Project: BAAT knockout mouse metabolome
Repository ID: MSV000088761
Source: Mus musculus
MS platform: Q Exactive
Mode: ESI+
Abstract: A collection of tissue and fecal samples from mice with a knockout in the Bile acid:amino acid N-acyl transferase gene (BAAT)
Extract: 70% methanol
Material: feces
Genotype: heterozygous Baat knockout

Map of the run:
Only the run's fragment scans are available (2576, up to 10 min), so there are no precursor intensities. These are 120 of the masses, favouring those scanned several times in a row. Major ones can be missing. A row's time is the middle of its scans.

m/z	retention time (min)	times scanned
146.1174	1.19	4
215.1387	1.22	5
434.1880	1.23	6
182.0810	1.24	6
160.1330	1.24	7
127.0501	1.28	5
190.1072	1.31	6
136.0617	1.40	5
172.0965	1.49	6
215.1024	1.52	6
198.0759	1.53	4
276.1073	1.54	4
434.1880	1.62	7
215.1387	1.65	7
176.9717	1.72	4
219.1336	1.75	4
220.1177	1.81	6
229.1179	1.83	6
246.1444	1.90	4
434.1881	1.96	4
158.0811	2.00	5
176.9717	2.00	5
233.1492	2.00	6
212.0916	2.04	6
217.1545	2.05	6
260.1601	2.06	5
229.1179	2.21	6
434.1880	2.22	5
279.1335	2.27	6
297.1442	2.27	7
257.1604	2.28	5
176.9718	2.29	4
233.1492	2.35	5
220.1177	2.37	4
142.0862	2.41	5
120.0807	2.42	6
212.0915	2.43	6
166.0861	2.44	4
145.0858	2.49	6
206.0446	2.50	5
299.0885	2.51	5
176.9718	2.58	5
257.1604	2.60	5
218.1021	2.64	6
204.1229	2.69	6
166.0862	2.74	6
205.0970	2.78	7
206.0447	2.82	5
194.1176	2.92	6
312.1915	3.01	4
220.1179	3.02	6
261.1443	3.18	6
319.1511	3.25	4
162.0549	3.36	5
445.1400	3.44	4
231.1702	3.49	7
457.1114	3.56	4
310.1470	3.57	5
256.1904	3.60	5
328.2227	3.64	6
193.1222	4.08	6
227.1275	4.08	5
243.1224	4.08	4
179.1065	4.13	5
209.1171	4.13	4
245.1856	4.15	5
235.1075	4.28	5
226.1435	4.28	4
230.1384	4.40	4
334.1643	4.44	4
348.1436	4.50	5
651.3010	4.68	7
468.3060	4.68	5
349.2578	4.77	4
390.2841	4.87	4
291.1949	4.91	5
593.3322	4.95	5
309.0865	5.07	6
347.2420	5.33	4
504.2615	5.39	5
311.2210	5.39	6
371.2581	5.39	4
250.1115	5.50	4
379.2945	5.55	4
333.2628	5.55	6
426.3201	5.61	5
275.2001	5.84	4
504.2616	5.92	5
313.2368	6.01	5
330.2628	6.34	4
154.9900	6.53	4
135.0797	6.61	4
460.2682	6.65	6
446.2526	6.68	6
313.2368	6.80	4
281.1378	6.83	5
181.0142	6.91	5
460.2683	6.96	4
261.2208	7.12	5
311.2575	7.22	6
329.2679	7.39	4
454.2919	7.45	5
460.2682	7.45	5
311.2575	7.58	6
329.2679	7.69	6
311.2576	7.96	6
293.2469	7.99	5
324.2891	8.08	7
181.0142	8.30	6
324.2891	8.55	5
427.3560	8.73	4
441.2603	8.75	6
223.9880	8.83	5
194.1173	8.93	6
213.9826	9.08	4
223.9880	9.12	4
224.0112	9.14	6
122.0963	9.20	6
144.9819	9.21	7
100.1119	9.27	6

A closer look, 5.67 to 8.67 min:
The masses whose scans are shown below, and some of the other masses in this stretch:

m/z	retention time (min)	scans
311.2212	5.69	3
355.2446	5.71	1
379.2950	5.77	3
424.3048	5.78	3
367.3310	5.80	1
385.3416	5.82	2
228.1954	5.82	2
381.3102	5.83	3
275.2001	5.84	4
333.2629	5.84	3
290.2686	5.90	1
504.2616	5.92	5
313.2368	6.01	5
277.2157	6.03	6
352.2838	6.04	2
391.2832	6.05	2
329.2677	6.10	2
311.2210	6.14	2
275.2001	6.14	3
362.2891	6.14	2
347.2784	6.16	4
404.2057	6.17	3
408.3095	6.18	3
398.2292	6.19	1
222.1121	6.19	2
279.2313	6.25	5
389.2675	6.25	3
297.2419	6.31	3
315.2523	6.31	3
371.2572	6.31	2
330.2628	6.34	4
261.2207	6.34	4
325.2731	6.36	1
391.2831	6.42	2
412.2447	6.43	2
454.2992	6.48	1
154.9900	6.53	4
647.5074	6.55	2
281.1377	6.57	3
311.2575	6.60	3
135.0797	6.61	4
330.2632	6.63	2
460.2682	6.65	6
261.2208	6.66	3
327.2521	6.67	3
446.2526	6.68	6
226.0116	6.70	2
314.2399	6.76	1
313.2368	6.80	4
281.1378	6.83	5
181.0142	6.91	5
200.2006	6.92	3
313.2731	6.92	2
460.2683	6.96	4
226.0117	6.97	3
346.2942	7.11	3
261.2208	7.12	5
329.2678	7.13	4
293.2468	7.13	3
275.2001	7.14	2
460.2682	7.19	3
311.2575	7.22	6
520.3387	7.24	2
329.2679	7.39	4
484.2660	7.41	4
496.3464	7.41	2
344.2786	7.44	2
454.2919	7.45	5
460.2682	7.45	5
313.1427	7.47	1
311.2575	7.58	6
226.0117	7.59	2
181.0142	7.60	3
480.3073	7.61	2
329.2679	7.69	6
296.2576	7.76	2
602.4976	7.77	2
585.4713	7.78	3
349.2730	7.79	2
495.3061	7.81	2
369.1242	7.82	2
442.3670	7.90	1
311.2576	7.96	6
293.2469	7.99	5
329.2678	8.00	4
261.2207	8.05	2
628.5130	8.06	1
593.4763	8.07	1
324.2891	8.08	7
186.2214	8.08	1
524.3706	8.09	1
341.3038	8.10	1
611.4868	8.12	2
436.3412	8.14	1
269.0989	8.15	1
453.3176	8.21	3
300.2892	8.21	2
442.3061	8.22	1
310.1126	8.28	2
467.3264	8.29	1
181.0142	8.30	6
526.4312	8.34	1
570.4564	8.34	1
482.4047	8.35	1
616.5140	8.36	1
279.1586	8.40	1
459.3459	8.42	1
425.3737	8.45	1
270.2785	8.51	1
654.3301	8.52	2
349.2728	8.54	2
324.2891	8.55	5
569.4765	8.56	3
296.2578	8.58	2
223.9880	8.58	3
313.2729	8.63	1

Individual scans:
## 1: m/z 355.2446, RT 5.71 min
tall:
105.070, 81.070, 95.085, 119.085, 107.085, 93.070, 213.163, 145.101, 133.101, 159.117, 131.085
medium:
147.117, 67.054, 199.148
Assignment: Likely formula C18H36O5 ([M+Na]+, ion C18H36NaO5+). Class: Fatty Acyls. Another ion of the same compound would help confirm this.
Fragment ions:
- 213.163: C16H21+
- 199.148: C15H19+
- 159.117: C12H15+
- 147.117: C11H15+
- 145.101: C11H13+
- 133.101: C10H13+
- 131.085: C10H11+
- 119.085: C9H11+
- 107.085: C8H11+
- 105.070: C8H9+
- 95.085: C7H11+
- 93.070: C7H9+
- 81.070: C6H9+
- 67.054: C5H7+

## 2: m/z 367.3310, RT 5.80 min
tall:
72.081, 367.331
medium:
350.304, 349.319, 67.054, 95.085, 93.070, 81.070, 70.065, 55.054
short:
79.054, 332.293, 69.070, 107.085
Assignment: Ion formula C22H43N2O2+; adduct and structure open.
Fragment ions:
- 367.331: C22H43N2O2+ precursor
- 350.304: C22H40NO2+
- 107.085: C8H11+
- 95.085: C7H11+
- 93.070: C7H9+
- 81.070: C6H9+
- 79.054: C6H7+
- 72.081: C4H10N+
- 70.065: C4H8N+
- 69.070: C5H9+
- 67.054: C5H7+
- 55.054: C4H7+

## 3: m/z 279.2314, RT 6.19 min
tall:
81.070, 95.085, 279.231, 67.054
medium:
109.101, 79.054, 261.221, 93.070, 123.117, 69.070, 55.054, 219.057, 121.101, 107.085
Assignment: Ion formula C18H31O2+; adduct and structure open. Class: Fatty Acyls.
Fragment ions:
- 279.231: C18H31O2+ precursor
- 261.221: C18H29O+
- 123.117: C9H15+
- 121.101: C9H13+
- 109.101: C8H13+
- 107.085: C8H11+
- 95.085: C7H11+
- 93.070: C7H9+
- 81.070: C6H9+
- 79.054: C6H7+
- 69.070: C5H9+
- 67.054: C5H7+
- 55.054: C4H7+

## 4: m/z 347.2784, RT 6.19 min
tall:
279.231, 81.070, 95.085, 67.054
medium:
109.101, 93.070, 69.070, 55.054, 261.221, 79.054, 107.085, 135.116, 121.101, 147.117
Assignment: Likely formula C19H38O5 ([M+H]+, ion C19H39O5+). Class: Fatty Acyls.
Fragment ions:
- 279.231: C18H31O2+
- 261.221: C18H29O+
- 147.117: C11H15+
- 135.116: C10H15+
- 121.101: C9H13+
- 109.101: C8H13+
- 107.085: C8H11+
- 95.085: C7H11+
- 93.070: C7H9+
- 81.070: C6H9+
- 79.054: C6H7+
- 69.070: C5H9+
- 67.054: C5H7+
- 55.054: C4H7+

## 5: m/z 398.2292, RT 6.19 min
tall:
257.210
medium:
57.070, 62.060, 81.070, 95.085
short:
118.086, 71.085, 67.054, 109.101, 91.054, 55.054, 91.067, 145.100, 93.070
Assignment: Fragments are those of a lysophosphatidylethanolamine. Mass fits LPE 12:0, C17H36NO7P, as [M+H]+.
Fragment ions:
- 257.210: C15H29O3+
- 145.100: C11H13+
- 118.086: C5H12NO2+
- 109.101: C8H13+
- 95.085: C7H11+
- 93.070: C7H9+
- 91.054: C7H7+
- 81.070: C6H9+
- 71.085: C5H11+
- 67.054: C5H7+
- 62.060: C2H8NO+
- 57.070: C4H9+
- 55.054: C4H7+

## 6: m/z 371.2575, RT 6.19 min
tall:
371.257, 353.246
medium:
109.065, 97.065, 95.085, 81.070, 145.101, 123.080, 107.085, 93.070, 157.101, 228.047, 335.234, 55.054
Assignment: Ion formula C24H35O3+; adduct and structure open. Class: Steroids and steroid derivatives.
Fragment ions:
- 371.257: C24H35O3+ precursor
- 353.246: C24H33O2+
- 157.101: C12H13+
- 145.101: C11H13+
- 123.080: C8H11O+
- 109.065: C7H9O+
- 107.085: C8H11+
- 97.065: C6H9O+
- 95.085: C7H11+
- 93.070: C7H9+
- 81.070: C6H9+
- 55.054: C4H7+

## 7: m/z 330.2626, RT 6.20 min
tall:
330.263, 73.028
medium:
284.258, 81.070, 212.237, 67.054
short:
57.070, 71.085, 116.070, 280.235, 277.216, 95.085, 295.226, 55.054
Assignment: Ion formula C18H36NO4+; adduct and structure open.
Fragment ions:
- 330.263: C18H36NO4+ precursor
- 295.226: C18H31O3+
- 284.258: C17H34NO2+
- 277.216: C18H29O2+
- 212.237: C14H30N+
- 116.070: C5H10NO2+
- 95.085: C7H11+
- 81.070: C6H9+
- 73.028: C3H5O2+
- 71.085: C5H11+
- 67.054: C5H7+
- 57.070: C4H9+
- 55.054: C4H7+

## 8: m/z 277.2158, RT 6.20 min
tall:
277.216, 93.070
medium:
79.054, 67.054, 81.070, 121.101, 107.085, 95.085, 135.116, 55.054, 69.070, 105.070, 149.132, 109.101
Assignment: Ion formula C18H29O2+; adduct and structure open.
Fragment ions:
- 277.216: C18H29O2+ precursor
- 149.132: C11H17+
- 135.116: C10H15+
- 121.101: C9H13+
- 109.101: C8H13+
- 107.085: C8H11+
- 105.070: C8H9+
- 95.085: C7H11+
- 93.070: C7H9+
- 81.070: C6H9+
- 79.054: C6H7+
- 69.070: C5H9+
- 67.054: C5H7+
- 55.054: C4H7+

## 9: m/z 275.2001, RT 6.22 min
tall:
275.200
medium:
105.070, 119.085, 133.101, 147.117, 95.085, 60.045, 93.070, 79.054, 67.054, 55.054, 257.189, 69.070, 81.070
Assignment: Ion formula C18H27O2+; adduct and structure open. Class: Fatty Acyls.
Fragment ions:
- 275.200: C18H27O2+ precursor
- 257.189: C18H25O+
- 147.117: C11H15+
- 133.101: C10H13+
- 119.085: C9H11+
- 105.070: C8H9+
- 95.085: C7H11+
- 93.070: C7H9+
- 81.070: C6H9+
- 79.054: C6H7+
- 69.070: C5H9+
- 67.054: C5H7+
- 55.054: C4H7+

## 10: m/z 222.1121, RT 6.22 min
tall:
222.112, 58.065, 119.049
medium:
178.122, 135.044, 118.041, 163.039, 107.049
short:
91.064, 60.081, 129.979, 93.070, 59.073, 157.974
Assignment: Ion formula C12H16NO3+; adduct and structure open.
Fragment ions:
- 222.112: C12H16NO3+ precursor
- 178.122: C11H16NO+
- 163.039: C9H7O3+
- 135.044: C8H7O2+
- 119.049: C8H7O+
- 118.041: C8H6O+•
- 107.049: C7H7O+
- 93.070: C7H9+
- 60.081: C3H10N+
- 58.065: C3H8N+

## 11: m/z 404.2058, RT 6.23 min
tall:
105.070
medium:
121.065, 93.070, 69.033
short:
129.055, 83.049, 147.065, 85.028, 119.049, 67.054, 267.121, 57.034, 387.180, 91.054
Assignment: Likely formula C22H26O6 ([M+NH4]+, ion C22H30NO6+).
Chance of each structure for C22H26O6 [M+NH4]+:
- 47% Cc1ccc(C2OC3COC(c4ccc(C)cc4)OC3C(C(O)CO)O2)cc1
- 9% Cc1ccc(C2OCC(C(O)C(O)C3COC(c4ccc(C)cc4)O3)O2)cc1
- 4% Cc1ccccc1C1OC2COC(c3ccccc3C)OC2C(C(O)CO)O1
- 3% Cc1ccc(C2OCC(C3OC(c4ccc(C)cc4)OC3C(O)CO)O2)cc1
- 37% none of these
Fragment ions:
- 129.055: C6H9O3+
- 121.065: C8H9O+
- 105.070: C8H9+
- 93.070: C7H9+
- 83.049: C5H7O+
- 69.033: C4H5O+

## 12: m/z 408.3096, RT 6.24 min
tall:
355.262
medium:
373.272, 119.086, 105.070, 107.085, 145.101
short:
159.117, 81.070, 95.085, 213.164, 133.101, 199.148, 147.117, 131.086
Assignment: Ion formula C24H42NO4+; adduct and structure open.
Chance of each structure for C24H38O4 [M+NH4]+:
- 37% Apocholic acid, CC(CCC(=O)O)C1CCC2=C3CCC4CC(O)CCC4(C)C3CC(O)C21C
- 7% 7alpha-hydroxy-3-oxo-5beta-cholan-24-oate, CC(CCC(=O)O)C1CCC2C3C(O)CC4CC(=O)CCC4(C)C3CCC12C
- 56% none of these
Fragment ions:
- 373.272: C24H37O3+
- 355.262: C24H35O2+
- 213.164: C16H21+
- 199.148: C15H19+
- 159.117: C12H15+
- 147.117: C11H15+
- 145.101: C11H13+
- 133.101: C10H13+
- 131.086: C10H11+
- 119.086: C9H11+
- 107.085: C8H11+
- 105.070: C8H9+
- 95.085: C7H11+
- 81.070: C6H9+

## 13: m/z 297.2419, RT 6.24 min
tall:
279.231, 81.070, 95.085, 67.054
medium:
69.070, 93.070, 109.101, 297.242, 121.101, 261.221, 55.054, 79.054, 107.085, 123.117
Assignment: Ion formula C18H33O3+; adduct and structure open.
Fragment ions:
- 297.242: C18H33O3+ precursor
- 279.231: C18H31O2+
- 261.221: C18H29O+
- 123.117: C9H15+
- 121.101: C9H13+
- 109.101: C8H13+
- 107.085: C8H11+
- 95.085: C7H11+
- 93.070: C7H9+
- 81.070: C6H9+
- 79.054: C6H7+
- 69.070: C5H9+
- 67.054: C5H7+
- 55.054: C4H7+

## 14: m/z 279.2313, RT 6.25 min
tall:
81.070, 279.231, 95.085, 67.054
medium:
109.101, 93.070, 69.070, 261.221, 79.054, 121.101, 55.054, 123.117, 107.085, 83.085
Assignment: Ion formula C18H31O2+; adduct and structure open. Class: Fatty Acyls.
Fragment ions:
- 279.231: C18H31O2+ precursor
- 261.221: C18H29O+
- 123.117: C9H15+
- 121.101: C9H13+
- 109.101: C8H13+
- 107.085: C8H11+
- 95.085: C7H11+
- 93.070: C7H9+
- 83.085: C6H11+
- 81.070: C6H9+
- 79.054: C6H7+
- 69.070: C5H9+
- 67.054: C5H7+
- 55.054: C4H7+

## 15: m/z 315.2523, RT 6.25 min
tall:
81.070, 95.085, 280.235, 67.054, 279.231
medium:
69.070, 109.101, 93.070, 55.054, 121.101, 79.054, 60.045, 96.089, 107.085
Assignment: Ion formula C18H35O4+; adduct and structure open.
Fragment ions:
- 279.231: C18H31O2+
- 121.101: C9H13+
- 109.101: C8H13+
- 107.085: C8H11+
- 95.085: C7H11+
- 93.070: C7H9+
- 81.070: C6H9+
- 79.054: C6H7+
- 69.070: C5H9+
- 67.054: C5H7+
- 55.054: C4H7+

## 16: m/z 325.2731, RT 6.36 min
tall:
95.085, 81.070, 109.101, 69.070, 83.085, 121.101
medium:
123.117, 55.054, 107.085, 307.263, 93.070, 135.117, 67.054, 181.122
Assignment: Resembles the [M+H]+ spectrum of FA 20:3 (m/z 307.2632); the precursor differs by +H2O. Ion formula C20H37O3+. Likely change: water added: a hydrated form, or a less dehydrated ion of the same compound. The link is tentative.
Fragment ions:
- 307.263: C20H35O2+
- 181.122: C11H17O2+
- 135.117: C10H15+
- 123.117: C9H15+
- 121.101: C9H13+
- 109.101: C8H13+
- 107.085: C8H11+
- 95.085: C7H11+
- 93.070: C7H9+
- 83.085: C6H11+
- 81.070: C6H9+
- 69.070: C5H9+
- 67.054: C5H7+
- 55.054: C4H7+

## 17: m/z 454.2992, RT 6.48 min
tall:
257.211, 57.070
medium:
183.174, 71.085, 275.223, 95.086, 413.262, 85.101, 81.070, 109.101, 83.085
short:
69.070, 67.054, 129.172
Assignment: Ion formula C21H44NO9+; adduct and structure open.
Fragment ions:
- 257.211: C15H29O3+
- 183.174: C12H23O+
- 109.101: C8H13+
- 95.086: C7H11+
- 85.101: C6H13+
- 83.085: C6H11+
- 81.070: C6H9+
- 71.085: C5H11+
- 69.070: C5H9+
- 67.054: C5H7+
- 57.070: C4H9+

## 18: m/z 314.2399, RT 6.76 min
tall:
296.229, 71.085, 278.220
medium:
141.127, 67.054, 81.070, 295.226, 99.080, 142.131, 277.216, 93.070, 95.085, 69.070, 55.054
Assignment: Ion formula C18H33O4+; adduct and structure open. The selected precursor is its M+1 isotope peak.

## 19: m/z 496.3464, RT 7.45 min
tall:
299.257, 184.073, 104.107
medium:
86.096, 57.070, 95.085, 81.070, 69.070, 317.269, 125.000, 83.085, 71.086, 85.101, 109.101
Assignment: Low-mass fragments fit 109.101 C8H13+, 104.107 C5H14NO+, 95.085 C7H11+, 86.096 C5H12N+, 85.101 C6H13+, 83.085 C6H11+, 81.070 C6H9+, 71.086 C5H11+, 69.070 C5H9+, 57.070 C4H9+. Possible markers: 104.107 (choline).

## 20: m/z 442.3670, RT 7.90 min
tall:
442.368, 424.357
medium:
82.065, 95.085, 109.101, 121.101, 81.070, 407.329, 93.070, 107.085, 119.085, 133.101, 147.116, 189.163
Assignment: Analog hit: Protopanaxatriol | CC(C)=CCCC(C)(O)C1CCC2(C)C1C(O)CC1C3(C)CCC(O)C(C)(C)C3C(O)CC12C | [M+H-2H2O]+ | delta +0.9952 | +N -CH. That gives C29H48NO2+. Treat the relationship as a lead only.
Fragment ions:
- 442.368: C29H48NO2+ precursor
- 424.357: C29H46NO+
- 189.163: C14H21+
- 147.116: C11H15+
- 133.101: C10H13+
- 121.101: C9H13+
- 119.085: C9H11+
- 109.101: C8H13+
- 107.085: C8H11+
- 95.085: C7H11+
- 93.070: C7H9+
- 82.065: C5H8N+
- 81.070: C6H9+

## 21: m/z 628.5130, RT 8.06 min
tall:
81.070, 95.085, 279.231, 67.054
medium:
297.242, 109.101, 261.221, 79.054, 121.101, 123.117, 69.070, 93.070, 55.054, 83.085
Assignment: Likely formula C36H66O7 ([M+NH4]+, ion C36H70NO7+).
Fragment ions:
- 297.242: C18H33O3+
- 279.231: C18H31O2+
- 261.221: C18H29O+
- 123.117: C9H15+
- 121.101: C9H13+
- 109.101: C8H13+
- 95.085: C7H11+
- 93.070: C7H9+
- 83.085: C6H11+
- 81.070: C6H9+
- 79.054: C6H7+
- 69.070: C5H9+
- 67.054: C5H7+
- 55.054: C4H7+

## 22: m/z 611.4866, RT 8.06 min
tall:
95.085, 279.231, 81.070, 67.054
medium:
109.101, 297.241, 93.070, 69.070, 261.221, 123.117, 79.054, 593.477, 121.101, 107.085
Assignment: Appears at about the same time as scan 21, and the two masses fit one molecule, C36H66O7, as [M+NH4]+ there and [M+H]+ here. The ion is then C36H67O7+.
Chance of each structure for C36H68O8 [M+H-H2O]+:
- 7% CCCCCC=CCC(O)C(O)CCCCCCCC(=O)OC(CCCCCCCC(=O)O)C(O)CCCCCCCCO (in silico)
- 6% CCCCCC=CCC(O)C(O)CCCCCCCC(=O)OC(CCCCCCCC(=O)O)C(O)CC(O)CCCCCC (in silico)
- 87% none of these
Fragment ions:
- 593.477: C36H65O6+
- 297.241: C18H33O3+
- 279.231: C18H31O2+
- 261.221: C18H29O+
- 123.117: C9H15+
- 121.101: C9H13+
- 109.101: C8H13+
- 107.085: C8H11+
- 95.085: C7H11+
- 93.070: C7H9+
- 81.070: C6H9+
- 79.054: C6H7+
- 69.070: C5H9+
- 67.054: C5H7+

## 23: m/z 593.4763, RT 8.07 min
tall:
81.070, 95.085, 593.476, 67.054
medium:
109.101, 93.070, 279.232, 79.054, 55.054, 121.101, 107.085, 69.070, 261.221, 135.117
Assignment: Appears at about the same time as scan 21, and together they fit one molecule, C36H66O7, as [M+NH4]+ there and [M+H-H2O]+ here. The ion is then C36H65O6+.
Fragment ions:
- 593.476: C36H65O6+ precursor
- 279.232: C18H31O2+
- 261.221: C18H29O+
- 135.117: C10H15+
- 121.101: C9H13+
- 109.101: C8H13+
- 107.085: C8H11+
- 95.085: C7H11+
- 93.070: C7H9+
- 81.070: C6H9+
- 79.054: C6H7+
- 69.070: C5H9+
- 67.054: C5H7+
- 55.054: C4H7+

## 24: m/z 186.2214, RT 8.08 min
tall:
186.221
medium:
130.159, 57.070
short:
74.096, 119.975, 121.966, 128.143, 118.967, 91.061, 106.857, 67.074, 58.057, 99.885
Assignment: Ion formula C12H28N+; adduct and structure open. Class: Organonitrogen compounds.
Fragment ions:
- 186.221: C12H28N+ precursor
- 130.159: C8H20N+
- 128.143: C8H18N+
- 74.096: C4H12N+
- 57.070: C4H9+

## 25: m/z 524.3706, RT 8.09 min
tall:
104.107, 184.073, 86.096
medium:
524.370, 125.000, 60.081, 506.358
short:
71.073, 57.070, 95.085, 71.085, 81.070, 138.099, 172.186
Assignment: lysophosphatidylcholine; LPC 18:0; C26H54NO7P; [M+H]+.
Fragment ions:
- 524.370: C26H55NO7P+ precursor
- 506.358: C26H53NO6P+
- 184.073: C5H15NO4P+
- 125.000: C2H6O4P+
- 104.107: C5H14NO+
- 95.085: C7H11+
- 86.096: C5H12N+
- 81.070: C6H9+
- 71.085: C5H11+
- 60.081: C3H10N+
- 57.070: C4H9+

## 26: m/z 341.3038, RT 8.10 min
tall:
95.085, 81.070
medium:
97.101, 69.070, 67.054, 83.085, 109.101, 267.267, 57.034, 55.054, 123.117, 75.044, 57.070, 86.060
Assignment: Ion formula C21H41O3+; adduct and structure open.
Chance of each structure for C21H40O3 [M+H]+:
- 14% (2-heptadec-8-enyl-1,3-dioxolan-4-yl)methanol, CCCCCCCCC=CCCCCCCCC1OCC(CO)O1
- 86% none of these
Fragment ions:
- 267.267: C18H35O+
- 123.117: C9H15+
- 109.101: C8H13+
- 97.101: C7H13+
- 95.085: C7H11+
- 83.085: C6H11+
- 81.070: C6H9+
- 75.044: C3H7O2+
- 69.070: C5H9+
- 67.054: C5H7+
- 57.070: C4H9+
- 57.034: C3H5O+
- 55.054: C4H7+

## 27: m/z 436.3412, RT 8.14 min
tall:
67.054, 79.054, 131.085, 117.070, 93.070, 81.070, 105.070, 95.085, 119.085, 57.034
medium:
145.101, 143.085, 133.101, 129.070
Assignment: Ion formula C26H46NO4+; adduct and structure open.
Fragment ions:
- 145.101: C11H13+
- 143.085: C11H11+
- 133.101: C10H13+
- 131.085: C10H11+
- 129.070: C10H9+
- 119.085: C9H11+
- 117.070: C9H9+
- 105.070: C8H9+
- 95.085: C7H11+
- 93.070: C7H9+
- 81.070: C6H9+
- 79.054: C6H7+
- 67.054: C5H7+
- 57.034: C3H5O+

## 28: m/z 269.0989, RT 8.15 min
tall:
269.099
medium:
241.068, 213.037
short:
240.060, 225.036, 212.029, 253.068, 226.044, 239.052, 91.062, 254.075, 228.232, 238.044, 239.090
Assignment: [M+H]+ of C17H16OS: 2,4-Diethyl-thioxanthen-9-one, CCc1cc(CC)c2sc3ccccc3c(=O)c2c1.
Chance of each structure for C17H16OS [M+H]+:
- 96% 2,4-Diethyl-thioxanthen-9-one, CCc1cc(CC)c2sc3ccccc3c(=O)c2c1
- 4% none of these
Fragment ions:
- 269.099: C17H17OS+ precursor
- 253.068: C16H13OS+
- 241.068: C15H13OS+
- 240.060: C15H12OS+•
- 239.052: C15H11OS+
- 225.036: C14H9OS+
- 213.037: C13H9OS+

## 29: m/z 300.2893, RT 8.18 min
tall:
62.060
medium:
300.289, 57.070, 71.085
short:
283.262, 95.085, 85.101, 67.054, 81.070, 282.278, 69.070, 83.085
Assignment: Level 2: Palmitoylethanolamide | C18H37NO2 | [M+H]+ | CCCCCCCCCCCCCCCC(=O)NCCO In shorthand, NAE 16:0. Chain isomers are possible.
Fragment ions:
- 300.289: C18H38NO2+ precursor
- 283.262: C18H35O2+
- 282.278: C18H36NO+
- 95.085: C7H11+
- 85.101: C6H13+
- 83.085: C6H11+
- 81.070: C6H9+
- 71.085: C5H11+
- 69.070: C5H9+
- 67.054: C5H7+
- 62.060: C2H8NO+
- 57.070: C4H9+

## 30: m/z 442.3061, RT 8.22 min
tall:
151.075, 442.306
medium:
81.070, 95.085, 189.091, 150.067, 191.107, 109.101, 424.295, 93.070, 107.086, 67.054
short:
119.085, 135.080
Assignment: Best formula C26H39N3O3 as [M+H]+; not identified further.
Fragment ions:
- 442.306: C26H40N3O3+ precursor
- 424.295: C26H38N3O2+
- 191.107: C12H15O2+
- 189.091: C12H13O2+
- 151.075: C9H11O2+
- 150.067: C9H10O2+•
- 135.080: C9H11O+
- 119.085: C9H11+
- 109.101: C8H13+
- 107.086: C8H11+
- 95.085: C7H11+
- 93.070: C7H9+
- 81.070: C6H9+
- 67.054: C5H7+

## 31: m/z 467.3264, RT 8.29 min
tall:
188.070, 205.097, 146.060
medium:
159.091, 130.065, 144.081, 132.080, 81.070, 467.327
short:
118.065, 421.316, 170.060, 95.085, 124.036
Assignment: Likely formula C29H42N2O3 ([M+H]+, ion C29H43N2O3+). Class: Carboxylic acids and derivatives.
Fragment ions:
- 467.327: C29H43N2O3+ precursor
- 205.097: C11H13N2O2+
- 188.070: C11H10NO2+
- 170.060: C11H8NO+
- 159.091: C10H11N2+
- 146.060: C9H8NO+
- 144.081: C10H10N+
- 132.080: C9H10N+
- 130.065: C9H8N+
- 118.065: C8H8N+
- 95.085: C7H11+
- 81.070: C6H9+

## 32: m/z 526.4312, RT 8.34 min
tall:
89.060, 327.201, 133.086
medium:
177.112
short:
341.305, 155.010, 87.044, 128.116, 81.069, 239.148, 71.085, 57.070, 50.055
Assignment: Likely formula C27H56O8 ([M+NH4]+, ion C27H60NO8+). Class: Organooxygen compounds.
Chance of each structure for C27H56O8 [M+NH4]+:
- 19% CCCCCCCCCCCCCOCCOCCOCCOCCOCCOCCOCCO
- 10% CCCCCCCCCCCC(C)OCCOCCOCCOCCOCCOCCOCCO (in silico)
- 71% none of these
Fragment ions:
- 327.201: C14H31O8+
- 239.148: C10H23O6+
- 87.044: C4H7O2+
- 81.069: C6H9+
- 71.085: C5H11+
- 57.070: C4H9+

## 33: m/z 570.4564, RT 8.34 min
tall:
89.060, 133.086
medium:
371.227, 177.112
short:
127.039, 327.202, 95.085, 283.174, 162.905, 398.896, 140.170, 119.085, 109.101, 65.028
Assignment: Likely formula C29H60O9 ([M+NH4]+, ion C29H64NO9+). Class: Organooxygen compounds.
Chance of each structure for C29H60O9 [M+NH4]+:
- 26% CCCCCCCCCCCC(C)OCCOCCOCCOCCOCCOCCOCCOCCO
- 14% CCCCCCCCCCCCCOCCOCCOCCOCCOCCOCCOCCOCCO
- 4% CCCCCCCCCCC(CC)OCCOCCOCCOCCOCCOCCOCCOCCO (in silico)
- 3% CCCCCCC(CCCCCC)OCCOCCOCCOCCOCCOCCOCCOCCO (in silico)
- 53% none of these
Fragment ions:
- 371.227: C16H35O9+
- 327.202: C14H31O8+
- 283.174: C12H27O7+
- 177.112: C8H17O4+
- 133.086: C6H13O3+
- 127.039: C6H7O3+
- 119.085: C9H11+
- 109.101: C8H13+
- 95.085: C7H11+
- 89.060: C4H9O2+

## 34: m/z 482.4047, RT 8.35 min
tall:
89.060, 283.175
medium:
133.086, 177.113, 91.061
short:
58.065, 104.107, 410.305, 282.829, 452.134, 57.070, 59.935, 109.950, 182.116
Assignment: Likely formula C25H52O7 ([M+NH4]+, ion C25H56NO7+). Class: Organooxygen compounds.
Chance of each structure for C25H52O7 [M+NH4]+:
- 28% CCCCCCCCCCCCCOCCOCCOCCOCCOCCOCCO
- 6% CCCCCCCCCCCC(C)OCCOCCOCCOCCOCCOCCO (in silico)
- 66% none of these
Fragment ions:
- 283.175: C12H27O7+
- 182.116: C10H16NO2+
- 57.070: C4H9+

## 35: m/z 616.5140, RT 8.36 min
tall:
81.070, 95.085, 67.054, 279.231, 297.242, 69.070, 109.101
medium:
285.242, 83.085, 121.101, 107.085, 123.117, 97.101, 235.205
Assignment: Ion formula C35H70NO7+; adduct and structure open. Class: Fatty Acyls.
Fragment ions:
- 297.242: C18H33O3+
- 285.242: C17H33O3+
- 279.231: C18H31O2+
- 235.205: C16H27O+
- 123.117: C9H15+
- 121.101: C9H13+
- 109.101: C8H13+
- 107.085: C8H11+
- 97.101: C7H13+
- 95.085: C7H11+
- 83.085: C6H11+
- 81.070: C6H9+
- 69.070: C5H9+
- 67.054: C5H7+

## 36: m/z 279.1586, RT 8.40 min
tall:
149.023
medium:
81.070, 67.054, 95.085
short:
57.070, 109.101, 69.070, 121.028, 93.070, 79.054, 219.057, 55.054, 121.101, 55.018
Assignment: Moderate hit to Dibutyl phthalate, CCCCOC(=O)c1ccccc1C(=O)OCCCC; C16H22O4 as [M+H]+. The formula is firmer than the structure. Belongs to Benzene and substituted derivatives.
Fragment ions:
- 149.023: C8H5O3+
- 121.101: C9H13+
- 121.028: C7H5O2+
- 109.101: C8H13+
- 95.085: C7H11+
- 81.070: C6H9+
- 79.054: C6H7+
- 69.070: C5H9+
- 67.054: C5H7+
- 57.070: C4H9+
- 55.054: C4H7+

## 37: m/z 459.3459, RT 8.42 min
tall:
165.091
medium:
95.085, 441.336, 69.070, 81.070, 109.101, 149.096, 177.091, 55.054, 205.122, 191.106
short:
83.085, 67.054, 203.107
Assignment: Ion formula C29H47O4+; adduct and structure open. Class: Prenol lipids.
Fragment ions:
- 441.336: C29H45O3+
- 205.122: C13H17O2+
- 203.107: C13H15O2+
- 191.106: C12H15O2+
- 177.091: C11H13O2+
- 165.091: C10H13O2+
- 149.096: C10H13O+
- 109.101: C8H13+
- 95.085: C7H11+
- 83.085: C6H11+
- 81.070: C6H9+
- 69.070: C5H9+
- 67.054: C5H7+
- 55.054: C4H7+

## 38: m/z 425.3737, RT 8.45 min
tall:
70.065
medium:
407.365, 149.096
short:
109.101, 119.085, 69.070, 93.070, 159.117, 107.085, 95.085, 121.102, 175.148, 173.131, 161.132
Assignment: Tentative composition C25H49N2O3+.
Fragment ions:
- 175.148: C13H19+
- 159.117: C12H15+
- 149.096: C10H13O+
- 121.102: C9H13+
- 119.085: C9H11+
- 109.101: C8H13+
- 107.085: C8H11+
- 95.085: C7H11+
- 93.070: C7H9+
- 70.065: C4H8N+
- 69.070: C5H9+

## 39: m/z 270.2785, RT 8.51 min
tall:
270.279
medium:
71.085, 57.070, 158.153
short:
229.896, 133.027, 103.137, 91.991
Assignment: Likely formula C17H35NO ([M+H]+, ion C17H36NO+).
Chance of each structure for C17H35NO [M+H]+:
- 28% N,N-bis(2-ethylhexyl)formamide, CCCCC(CC)CN(C=O)CC(CC)CCCC
- 6% N,N-dioctylformamide, CCCCCCCCN(C=O)CCCCCCCC
- 4% N-octylnonanamide, CCCCCCCCNC(=O)CCCCCCCC
- 62% none of these
Fragment ions:
- 270.279: C17H36NO+ precursor
- 158.153: C9H20NO+
- 71.085: C5H11+
- 57.070: C4H9+

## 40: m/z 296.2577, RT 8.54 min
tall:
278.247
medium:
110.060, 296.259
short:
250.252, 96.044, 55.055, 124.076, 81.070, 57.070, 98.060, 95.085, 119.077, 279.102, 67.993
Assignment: Ion formula C18H34NO2+; adduct and structure open.
Fragment ions:
- 296.259: C18H34NO2+ precursor
- 278.247: C18H32NO+
- 250.252: C17H32N+
- 110.060: C6H8NO+
- 96.044: C5H6NO+

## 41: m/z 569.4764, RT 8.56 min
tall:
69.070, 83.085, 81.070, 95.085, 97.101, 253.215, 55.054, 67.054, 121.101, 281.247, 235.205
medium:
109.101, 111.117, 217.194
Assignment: Tentative composition C34H65O6+.
Fragment ions:
- 281.247: C18H33O2+
- 253.215: C16H29O2+
- 235.205: C16H27O+
- 217.194: C16H25+
- 121.101: C9H13+
- 111.117: C8H15+
- 109.101: C8H13+
- 97.101: C7H13+
- 95.085: C7H11+
- 83.085: C6H11+
- 81.070: C6H9+
- 69.070: C5H9+
- 67.054: C5H7+
- 55.054: C4H7+

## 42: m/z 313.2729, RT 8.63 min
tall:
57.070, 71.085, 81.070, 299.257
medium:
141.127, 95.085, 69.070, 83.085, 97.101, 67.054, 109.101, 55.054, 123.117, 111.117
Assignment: Ion formula C19H37O3+; adduct and structure open. Class: Fatty Acyls.
Fragment ions:
- 299.257: C18H35O3+
- 141.127: C9H17O+
- 123.117: C9H15+
- 111.117: C8H15+
- 109.101: C8H13+
- 97.101: C7H13+
- 95.085: C7H11+
- 83.085: C6H11+
- 81.070: C6H9+
- 71.085: C5H11+
- 69.070: C5H9+
- 67.054: C5H7+
- 57.070: C4H9+
- 55.054: C4H7+

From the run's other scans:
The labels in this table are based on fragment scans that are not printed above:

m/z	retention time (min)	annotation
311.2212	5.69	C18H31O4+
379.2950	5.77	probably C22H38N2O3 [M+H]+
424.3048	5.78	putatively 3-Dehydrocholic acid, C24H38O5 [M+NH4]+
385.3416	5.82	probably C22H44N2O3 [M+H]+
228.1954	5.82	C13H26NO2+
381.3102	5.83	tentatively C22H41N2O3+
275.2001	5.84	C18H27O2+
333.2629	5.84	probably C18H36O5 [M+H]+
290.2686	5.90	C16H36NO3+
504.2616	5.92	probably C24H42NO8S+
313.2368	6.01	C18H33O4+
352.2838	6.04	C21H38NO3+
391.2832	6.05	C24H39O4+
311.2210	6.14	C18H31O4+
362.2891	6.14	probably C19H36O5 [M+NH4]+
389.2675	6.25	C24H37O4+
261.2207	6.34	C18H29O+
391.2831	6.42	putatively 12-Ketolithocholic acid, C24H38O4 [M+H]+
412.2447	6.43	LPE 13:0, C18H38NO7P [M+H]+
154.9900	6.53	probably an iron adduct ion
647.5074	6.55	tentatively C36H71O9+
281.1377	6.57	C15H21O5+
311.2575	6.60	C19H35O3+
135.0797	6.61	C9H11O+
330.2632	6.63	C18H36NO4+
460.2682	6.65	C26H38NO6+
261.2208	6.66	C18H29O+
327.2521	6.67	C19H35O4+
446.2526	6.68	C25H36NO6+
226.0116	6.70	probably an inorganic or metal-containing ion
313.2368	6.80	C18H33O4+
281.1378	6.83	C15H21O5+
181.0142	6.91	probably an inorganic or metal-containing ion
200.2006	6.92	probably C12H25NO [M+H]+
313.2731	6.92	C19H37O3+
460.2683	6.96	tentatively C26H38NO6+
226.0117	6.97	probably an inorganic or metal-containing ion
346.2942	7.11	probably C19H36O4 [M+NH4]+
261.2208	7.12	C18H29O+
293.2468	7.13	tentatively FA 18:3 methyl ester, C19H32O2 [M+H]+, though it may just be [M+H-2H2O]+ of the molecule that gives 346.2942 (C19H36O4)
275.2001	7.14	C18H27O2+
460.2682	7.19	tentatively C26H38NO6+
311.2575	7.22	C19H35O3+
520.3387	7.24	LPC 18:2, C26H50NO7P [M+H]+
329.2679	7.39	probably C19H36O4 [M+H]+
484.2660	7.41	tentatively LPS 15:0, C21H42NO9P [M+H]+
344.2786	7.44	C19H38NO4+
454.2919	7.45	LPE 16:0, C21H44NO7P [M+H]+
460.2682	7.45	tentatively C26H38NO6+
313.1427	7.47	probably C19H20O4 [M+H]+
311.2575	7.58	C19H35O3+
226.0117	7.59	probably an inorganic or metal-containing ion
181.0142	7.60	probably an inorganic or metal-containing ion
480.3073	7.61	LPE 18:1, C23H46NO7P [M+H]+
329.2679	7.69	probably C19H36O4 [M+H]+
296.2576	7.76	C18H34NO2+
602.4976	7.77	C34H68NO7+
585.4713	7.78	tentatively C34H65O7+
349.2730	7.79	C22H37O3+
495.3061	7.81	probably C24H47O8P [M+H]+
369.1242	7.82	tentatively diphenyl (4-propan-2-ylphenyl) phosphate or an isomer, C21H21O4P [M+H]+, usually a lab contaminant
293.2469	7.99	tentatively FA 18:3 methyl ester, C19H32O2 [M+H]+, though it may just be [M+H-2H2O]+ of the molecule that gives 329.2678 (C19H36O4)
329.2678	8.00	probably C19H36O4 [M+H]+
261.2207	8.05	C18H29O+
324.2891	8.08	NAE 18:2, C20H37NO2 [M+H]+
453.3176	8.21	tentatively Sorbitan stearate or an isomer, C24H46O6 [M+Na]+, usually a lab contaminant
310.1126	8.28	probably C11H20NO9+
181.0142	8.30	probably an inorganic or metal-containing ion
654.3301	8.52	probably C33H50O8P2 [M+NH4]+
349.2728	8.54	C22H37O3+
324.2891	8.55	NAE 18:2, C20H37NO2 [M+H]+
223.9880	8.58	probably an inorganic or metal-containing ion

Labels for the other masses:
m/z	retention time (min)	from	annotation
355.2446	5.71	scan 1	probably C18H36O5 [M+Na]+
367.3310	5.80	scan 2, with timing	probably [M+H-H2O]+ of the molecule that gives 385.3416 (C22H44N2O3)
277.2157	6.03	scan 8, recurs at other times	C18H29O2+ (perhaps background, or a peak's tail)
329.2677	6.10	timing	probably [M+H-H2O]+ of the molecule that gives 347.2784 (C19H38O5)
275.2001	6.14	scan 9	C18H27O2+
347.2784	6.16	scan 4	probably C19H38O5 [M+H]+
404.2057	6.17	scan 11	probably C22H26O6 [M+NH4]+
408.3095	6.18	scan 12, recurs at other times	C24H42NO4+ (perhaps background, or a peak's tail)
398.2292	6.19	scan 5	LPE 12:0, C17H36NO7P [M+H]+
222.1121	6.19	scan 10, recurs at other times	C12H16NO3+ (perhaps background, or a peak's tail)
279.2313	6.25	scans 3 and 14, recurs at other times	C18H31O2+ (perhaps background, or a peak's tail)
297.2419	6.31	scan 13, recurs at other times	C18H33O3+ (perhaps background, or a peak's tail)
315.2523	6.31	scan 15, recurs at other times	C18H35O4+ (perhaps background, or a peak's tail)
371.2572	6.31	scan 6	C24H35O3+
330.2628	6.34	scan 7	C18H36NO4+
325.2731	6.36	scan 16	C20H37O3+
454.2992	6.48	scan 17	C21H44NO9+
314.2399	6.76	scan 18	perhaps an isotope peak of C18H33O4+
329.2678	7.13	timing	probably [M+H]+ of the molecule that gives 346.2942 (C19H36O4)
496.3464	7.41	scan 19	unassigned
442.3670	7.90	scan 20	C29H48NO2+
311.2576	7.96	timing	probably [M+H-H2O]+ of the molecule that gives 329.2678 (C19H36O4)
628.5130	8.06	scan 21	probably C36H66O7 [M+NH4]+
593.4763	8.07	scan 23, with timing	probably [M+H-H2O]+ of the molecule that gives 628.5130 (C36H66O7)
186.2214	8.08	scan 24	C12H28N+
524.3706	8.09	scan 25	LPC 18:0, C26H54NO7P [M+H]+
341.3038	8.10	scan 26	C21H41O3+
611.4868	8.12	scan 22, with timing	probably [M+H]+ of the molecule that gives 628.5130 (C36H66O7)
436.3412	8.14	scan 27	C26H46NO4+
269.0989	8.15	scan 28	2,4-Diethyl-thioxanthen-9-one, C17H16OS [M+H]+, usually a lab contaminant
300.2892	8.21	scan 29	putatively Palmitoylethanolamide or an isomer, C18H37NO2 [M+H]+
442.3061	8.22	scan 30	probably C26H39N3O3 [M+H]+
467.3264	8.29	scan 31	probably C29H42N2O3 [M+H]+
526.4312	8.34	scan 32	probably C27H56O8 [M+NH4]+, in a PEG-type series, so probably a contaminant
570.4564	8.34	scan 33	probably C29H60O9 [M+NH4]+, in a PEG-type series, so probably a contaminant
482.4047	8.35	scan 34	probably C25H52O7 [M+NH4]+, in a PEG-type series, so probably a contaminant
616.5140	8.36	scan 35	C35H70NO7+
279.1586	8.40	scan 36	tentatively Dibutyl phthalate or an isomer, C16H22O4 [M+H]+, usually a lab contaminant
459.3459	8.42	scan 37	C29H47O4+
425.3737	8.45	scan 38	tentatively C25H49N2O3+
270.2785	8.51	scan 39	probably C17H35NO [M+H]+
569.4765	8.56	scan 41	tentatively C34H65O6+
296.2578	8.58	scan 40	C18H34NO2+
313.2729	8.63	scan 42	C19H37O3+

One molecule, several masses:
- At 5.82 min, 2 masses probably come from one molecule, C22H44N2O3: 385.3416 [M+H]+ and 367.3310 [M+H-H2O]+.
- At 6.16 min, 2 masses probably come from one molecule, C19H38O5: 347.2784 [M+H]+ and 329.2677 [M+H-H2O]+.
- At 7.11 min, 2 masses probably come from one molecule, C19H36O4: 346.2942 [M+NH4]+ and 329.2678 [M+H]+.
- At 8.00 min, 2 masses probably come from one molecule, C19H36O4: 329.2678 [M+H]+ and 311.2576 [M+H-H2O]+.
- At 8.06 min, 3 masses probably come from one molecule, C36H66O7: 628.5130 [M+NH4]+, 611.4868 [M+H]+ and 593.4763 [M+H-H2O]+.